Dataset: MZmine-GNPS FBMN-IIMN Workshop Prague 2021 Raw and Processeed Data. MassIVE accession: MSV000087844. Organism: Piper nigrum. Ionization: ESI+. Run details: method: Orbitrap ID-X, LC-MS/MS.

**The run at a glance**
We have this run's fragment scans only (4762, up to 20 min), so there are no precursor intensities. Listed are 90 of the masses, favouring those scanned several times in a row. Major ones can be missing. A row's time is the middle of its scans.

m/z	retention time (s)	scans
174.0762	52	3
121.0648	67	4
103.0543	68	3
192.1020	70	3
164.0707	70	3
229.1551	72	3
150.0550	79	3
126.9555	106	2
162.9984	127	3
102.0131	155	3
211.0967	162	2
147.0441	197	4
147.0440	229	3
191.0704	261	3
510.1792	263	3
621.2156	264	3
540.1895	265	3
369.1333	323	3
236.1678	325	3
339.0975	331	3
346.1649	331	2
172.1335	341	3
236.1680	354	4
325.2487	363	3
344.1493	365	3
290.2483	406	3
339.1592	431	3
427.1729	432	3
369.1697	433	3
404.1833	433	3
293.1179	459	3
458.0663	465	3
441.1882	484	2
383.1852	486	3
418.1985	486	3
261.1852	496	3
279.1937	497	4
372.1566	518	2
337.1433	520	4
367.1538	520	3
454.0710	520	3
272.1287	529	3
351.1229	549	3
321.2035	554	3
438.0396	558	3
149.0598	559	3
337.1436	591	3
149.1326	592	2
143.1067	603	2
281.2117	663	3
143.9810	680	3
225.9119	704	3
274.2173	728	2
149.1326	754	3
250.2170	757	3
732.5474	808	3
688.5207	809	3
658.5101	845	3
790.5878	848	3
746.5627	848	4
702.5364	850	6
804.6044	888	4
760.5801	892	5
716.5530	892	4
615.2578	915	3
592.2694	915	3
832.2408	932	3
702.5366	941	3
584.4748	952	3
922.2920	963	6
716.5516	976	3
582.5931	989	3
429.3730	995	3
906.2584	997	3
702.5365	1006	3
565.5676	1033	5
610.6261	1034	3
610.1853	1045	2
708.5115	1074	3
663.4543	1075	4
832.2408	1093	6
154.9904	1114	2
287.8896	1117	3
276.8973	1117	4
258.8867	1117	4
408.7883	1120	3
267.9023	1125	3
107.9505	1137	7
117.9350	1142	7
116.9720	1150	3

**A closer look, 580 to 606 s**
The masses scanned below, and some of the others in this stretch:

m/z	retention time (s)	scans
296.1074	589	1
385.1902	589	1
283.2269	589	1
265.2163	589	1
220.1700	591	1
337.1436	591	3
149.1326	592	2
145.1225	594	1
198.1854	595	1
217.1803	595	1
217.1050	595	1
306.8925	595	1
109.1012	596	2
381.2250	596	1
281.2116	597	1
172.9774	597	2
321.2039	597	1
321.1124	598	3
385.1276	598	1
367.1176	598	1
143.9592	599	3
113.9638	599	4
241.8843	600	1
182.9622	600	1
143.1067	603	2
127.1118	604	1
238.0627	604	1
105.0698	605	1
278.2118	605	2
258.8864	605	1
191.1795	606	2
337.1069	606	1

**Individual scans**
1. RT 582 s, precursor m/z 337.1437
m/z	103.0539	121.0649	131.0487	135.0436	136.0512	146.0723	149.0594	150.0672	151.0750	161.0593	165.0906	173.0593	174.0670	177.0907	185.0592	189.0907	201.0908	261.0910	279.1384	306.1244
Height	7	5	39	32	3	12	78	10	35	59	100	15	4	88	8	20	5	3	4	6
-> Composition C21H21O4+; not identified further. (p = 0.97).
Fragment ions:
103.0539 C8H7+
121.0649 C8H9O+
131.0487 C9H7O+
135.0436 C8H7O2+
146.0723 C10H10O+•
149.0594 C9H9O2+
151.0750 C9H11O2+
161.0593 C10H9O2+
165.0906 C10H13O2+
173.0593 C11H9O2+
177.0907 C11H13O2+
185.0592 C12H9O2+
189.0907 C12H13O2+
201.0908 C13H13O2+

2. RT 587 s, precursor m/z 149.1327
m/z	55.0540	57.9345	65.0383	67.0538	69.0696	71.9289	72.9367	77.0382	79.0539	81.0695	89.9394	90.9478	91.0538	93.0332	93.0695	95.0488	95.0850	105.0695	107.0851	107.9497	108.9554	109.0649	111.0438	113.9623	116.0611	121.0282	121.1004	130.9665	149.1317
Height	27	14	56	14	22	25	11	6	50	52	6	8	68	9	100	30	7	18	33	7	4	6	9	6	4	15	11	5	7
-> Composition C11H17+; not identified further. (p = 1.00).
Fragment ions:
55.0540 C4H7+
65.0383 C5H5+
67.0538 C5H7+
69.0696 C5H9+
77.0382 C6H5+
79.0539 C6H7+
81.0695 C6H9+
91.0538 C7H7+
93.0695 C7H9+
95.0850 C7H11+
105.0695 C8H9+
107.0851 C8H11+
121.1004 C9H13+
149.1317 precursor

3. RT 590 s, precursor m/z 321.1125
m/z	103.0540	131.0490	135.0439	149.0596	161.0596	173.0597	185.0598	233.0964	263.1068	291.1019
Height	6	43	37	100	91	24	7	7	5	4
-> Composition C20H17O4+; not identified further. (p = 0.99).
Fragment ions:
103.0540 C8H7+
131.0490 C9H7O+
135.0439 C8H7O2+
149.0596 C9H9O2+
161.0596 C10H9O2+
173.0597 C11H9O2+
185.0598 C12H9O2+
233.0964 C17H13O+
263.1068 C18H15O2+

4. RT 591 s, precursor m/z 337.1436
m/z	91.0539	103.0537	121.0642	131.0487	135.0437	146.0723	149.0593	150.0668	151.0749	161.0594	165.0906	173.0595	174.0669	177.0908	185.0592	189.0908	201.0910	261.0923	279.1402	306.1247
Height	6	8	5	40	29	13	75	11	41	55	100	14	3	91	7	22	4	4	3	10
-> Composition C21H21O4+; not identified further. (p = 0.97).
Fragment ions:
91.0539 C7H7+
103.0537 C8H7+
121.0642 C8H9O+
131.0487 C9H7O+
135.0437 C8H7O2+
146.0723 C10H10O+•
149.0593 C9H9O2+
150.0668 C9H10O2+•
151.0749 C9H11O2+
161.0594 C10H9O2+
165.0906 C10H13O2+
173.0595 C11H9O2+
177.0908 C11H13O2+
185.0592 C12H9O2+
189.0908 C12H13O2+
201.0910 C13H13O2+
306.1247 C20H18O3+•

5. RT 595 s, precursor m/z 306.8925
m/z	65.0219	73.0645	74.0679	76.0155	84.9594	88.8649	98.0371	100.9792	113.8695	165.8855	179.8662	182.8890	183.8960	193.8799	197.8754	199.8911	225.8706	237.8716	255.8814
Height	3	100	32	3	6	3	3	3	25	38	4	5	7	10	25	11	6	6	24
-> Likely inorganic or metal-containing ion. (p = 0.80)

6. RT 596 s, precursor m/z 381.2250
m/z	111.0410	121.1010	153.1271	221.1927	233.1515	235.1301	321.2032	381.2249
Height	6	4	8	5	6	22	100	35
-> Tentative composition C19H34NaO6+. (p = 0.89).
Fragment ions:
111.0410 C4H8NaO2+
153.1271 C10H17O+
233.1515 C13H22NaO2+
235.1301 C12H20NaO3+
321.2032 C17H30NaO4+
381.2249 precursor

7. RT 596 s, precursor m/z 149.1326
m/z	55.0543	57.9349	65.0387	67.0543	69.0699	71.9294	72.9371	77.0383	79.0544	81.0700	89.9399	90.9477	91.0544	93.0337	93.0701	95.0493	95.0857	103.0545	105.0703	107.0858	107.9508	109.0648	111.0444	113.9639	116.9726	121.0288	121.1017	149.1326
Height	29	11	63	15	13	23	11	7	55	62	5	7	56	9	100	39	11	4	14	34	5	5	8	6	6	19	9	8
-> Composition C11H17+; not identified further. (p = 1.00).
Fragment ions:
55.0543 C4H7+
65.0387 C5H5+
67.0543 C5H7+
69.0699 C5H9+
77.0383 C6H5+
79.0544 C6H7+
81.0700 C6H9+
91.0544 C7H7+
93.0701 C7H9+
95.0857 C7H11+
105.0703 C8H9+
107.0858 C8H11+
121.1017 C9H13+
149.1326 precursor

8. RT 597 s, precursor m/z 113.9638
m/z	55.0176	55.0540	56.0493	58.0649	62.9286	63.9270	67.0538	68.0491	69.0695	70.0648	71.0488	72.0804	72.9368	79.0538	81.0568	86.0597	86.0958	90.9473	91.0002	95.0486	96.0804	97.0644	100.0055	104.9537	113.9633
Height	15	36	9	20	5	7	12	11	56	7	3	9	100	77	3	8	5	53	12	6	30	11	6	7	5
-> No annotation.

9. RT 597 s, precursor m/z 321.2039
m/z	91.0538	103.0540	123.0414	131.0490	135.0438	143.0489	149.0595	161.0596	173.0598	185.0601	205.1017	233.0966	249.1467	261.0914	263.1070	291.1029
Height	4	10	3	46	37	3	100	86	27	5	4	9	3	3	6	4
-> Small ions: 103.0540 C8H7+.

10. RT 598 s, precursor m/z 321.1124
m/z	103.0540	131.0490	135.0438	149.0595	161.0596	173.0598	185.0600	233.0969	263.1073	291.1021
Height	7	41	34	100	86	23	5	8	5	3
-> Composition C20H17O4+; not identified further. (p = 0.99).
Fragment ions:
103.0540 C8H7+
131.0490 C9H7O+
135.0438 C8H7O2+
149.0595 C9H9O2+
161.0596 C10H9O2+
173.0598 C11H9O2+
185.0600 C12H9O2+

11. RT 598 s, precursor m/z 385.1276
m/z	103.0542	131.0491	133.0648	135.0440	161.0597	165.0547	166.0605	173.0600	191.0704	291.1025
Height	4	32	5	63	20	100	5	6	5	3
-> [M+H]+ of C21H20O7; best candidate, uncertain: COc1cc(CC2C(=O)OCC2Cc2ccc3c(c2)OCO3)cc2c1OCO2. (p = 0.63).
Candidates for C21H20O7 [M+H]+, with the chance of each:
63% COc1cc(CC2C(=O)OCC2Cc2ccc3c(c2)OCO3)cc2c1OCO2
37% none of these
Fragment ions:
103.0542 C8H7+
131.0491 C9H7O+
133.0648 C9H9O+
135.0440 C8H7O2+
161.0597 C10H9O2+
165.0547 C9H9O3+
173.0600 C11H9O2+
191.0704 C11H11O3+

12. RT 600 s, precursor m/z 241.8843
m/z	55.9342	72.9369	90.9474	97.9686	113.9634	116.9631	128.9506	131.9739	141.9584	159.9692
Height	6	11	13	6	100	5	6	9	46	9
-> Likely inorganic or metal-containing ion. (p = 0.80)

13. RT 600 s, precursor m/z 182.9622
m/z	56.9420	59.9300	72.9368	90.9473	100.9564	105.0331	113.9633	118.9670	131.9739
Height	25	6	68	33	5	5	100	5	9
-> Likely inorganic or metal-containing ion. (p = 0.80)

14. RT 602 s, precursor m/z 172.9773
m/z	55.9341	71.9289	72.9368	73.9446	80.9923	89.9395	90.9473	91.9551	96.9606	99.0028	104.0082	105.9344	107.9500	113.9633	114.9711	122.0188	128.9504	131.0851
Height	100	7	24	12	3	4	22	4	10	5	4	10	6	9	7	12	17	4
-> Likely inorganic or metal-containing ion. (p = 0.80)

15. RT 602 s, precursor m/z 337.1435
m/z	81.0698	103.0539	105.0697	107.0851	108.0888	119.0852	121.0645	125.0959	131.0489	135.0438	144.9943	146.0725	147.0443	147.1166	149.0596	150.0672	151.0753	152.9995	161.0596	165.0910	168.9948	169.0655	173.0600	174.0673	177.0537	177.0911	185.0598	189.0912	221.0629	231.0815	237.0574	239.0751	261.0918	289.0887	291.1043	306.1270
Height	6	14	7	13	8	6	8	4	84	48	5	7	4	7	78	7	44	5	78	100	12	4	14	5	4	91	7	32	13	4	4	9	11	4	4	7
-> Composition C21H21O4+; not identified further. (p = 0.97).
Fragment ions:
81.0698 C6H9+
103.0539 C8H7+
105.0697 C8H9+
107.0851 C8H11+
119.0852 C9H11+
121.0645 C8H9O+
131.0489 C9H7O+
135.0438 C8H7O2+
147.0443 C9H7O2+
147.1166 C11H15+
149.0596 C9H9O2+
151.0753 C9H11O2+
161.0596 C10H9O2+
165.0910 C10H13O2+
173.0600 C11H9O2+
177.0911 C11H13O2+
185.0598 C12H9O2+
189.0912 C12H13O2+

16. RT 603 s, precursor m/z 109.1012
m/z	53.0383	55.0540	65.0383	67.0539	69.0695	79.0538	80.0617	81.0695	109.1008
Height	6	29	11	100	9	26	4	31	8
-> Composition C8H13+; not identified further. (p = 1.00).
Fragment ions:
53.0383 C4H5+
55.0540 C4H7+
65.0383 C5H5+
67.0539 C5H7+
69.0695 C5H9+
79.0538 C6H7+
81.0695 C6H9+
109.1008 precursor

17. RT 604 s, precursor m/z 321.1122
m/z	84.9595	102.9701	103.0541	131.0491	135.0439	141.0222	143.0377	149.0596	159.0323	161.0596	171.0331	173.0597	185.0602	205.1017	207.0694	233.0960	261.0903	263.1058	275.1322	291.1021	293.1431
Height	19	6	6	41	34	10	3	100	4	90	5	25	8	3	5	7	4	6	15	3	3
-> Composition C20H17O4+; not identified further. (p = 0.99).
Fragment ions:
103.0541 C8H7+
131.0491 C9H7O+
135.0439 C8H7O2+
149.0596 C9H9O2+
161.0596 C10H9O2+
173.0597 C11H9O2+
185.0602 C12H9O2+
233.0960 C17H13O+
263.1058 C18H15O2+

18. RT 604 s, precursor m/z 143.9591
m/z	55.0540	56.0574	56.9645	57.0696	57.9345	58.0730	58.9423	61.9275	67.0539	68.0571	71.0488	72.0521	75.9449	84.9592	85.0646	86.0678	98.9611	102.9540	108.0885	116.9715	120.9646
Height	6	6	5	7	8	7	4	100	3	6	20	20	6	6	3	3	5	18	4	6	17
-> Likely inorganic or metal-containing ion. This scan alone may not settle the call. (p = 0.78)

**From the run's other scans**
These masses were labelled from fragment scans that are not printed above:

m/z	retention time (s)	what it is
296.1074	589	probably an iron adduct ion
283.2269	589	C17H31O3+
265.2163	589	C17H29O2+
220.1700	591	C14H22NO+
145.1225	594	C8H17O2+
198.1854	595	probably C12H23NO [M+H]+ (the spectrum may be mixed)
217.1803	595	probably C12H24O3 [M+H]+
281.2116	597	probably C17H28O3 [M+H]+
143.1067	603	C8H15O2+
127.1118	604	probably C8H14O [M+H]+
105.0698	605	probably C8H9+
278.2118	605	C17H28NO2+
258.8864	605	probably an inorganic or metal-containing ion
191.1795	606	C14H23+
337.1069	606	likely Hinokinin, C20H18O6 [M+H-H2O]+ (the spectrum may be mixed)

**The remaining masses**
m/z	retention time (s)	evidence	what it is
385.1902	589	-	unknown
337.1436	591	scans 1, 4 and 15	C21H21O4+
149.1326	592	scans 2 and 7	C11H17+
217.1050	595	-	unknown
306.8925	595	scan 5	probably an inorganic or metal-containing ion
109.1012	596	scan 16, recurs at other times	C8H13+ (perhaps background, or a peak's tail)
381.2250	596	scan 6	tentatively C19H34NaO6+
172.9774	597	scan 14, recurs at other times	probably an inorganic or metal-containing ion (perhaps background, or a peak's tail)
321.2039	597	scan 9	unknown
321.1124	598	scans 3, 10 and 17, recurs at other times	C20H17O4+ (perhaps background, or a peak's tail)
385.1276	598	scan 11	tentatively COc1cc(CC2C(=O)OCC2Cc2ccc3c(c2)OCO3)cc2c1OCO2, C21H20O7 [M+H]+
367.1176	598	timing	probably [M+H-H2O]+ of the molecule that gives 385.1276 (C21H20O7)
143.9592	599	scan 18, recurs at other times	probably an inorganic or metal-containing ion (perhaps background, or a peak's tail)
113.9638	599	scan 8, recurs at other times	unknown (perhaps background, or a peak's tail)
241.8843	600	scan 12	probably an inorganic or metal-containing ion
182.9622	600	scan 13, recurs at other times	probably an inorganic or metal-containing ion (perhaps background, or a peak's tail)
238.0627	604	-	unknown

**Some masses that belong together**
- At 598 s, 2 masses probably come from one molecule, tentatively COc1cc(CC2C(=O)OCC2Cc2ccc3c(c2)OCO3)cc2c1OCO2 (C21H20O7): 385.1276 [M+H]+ and 367.1176 [M+H-H2O]+.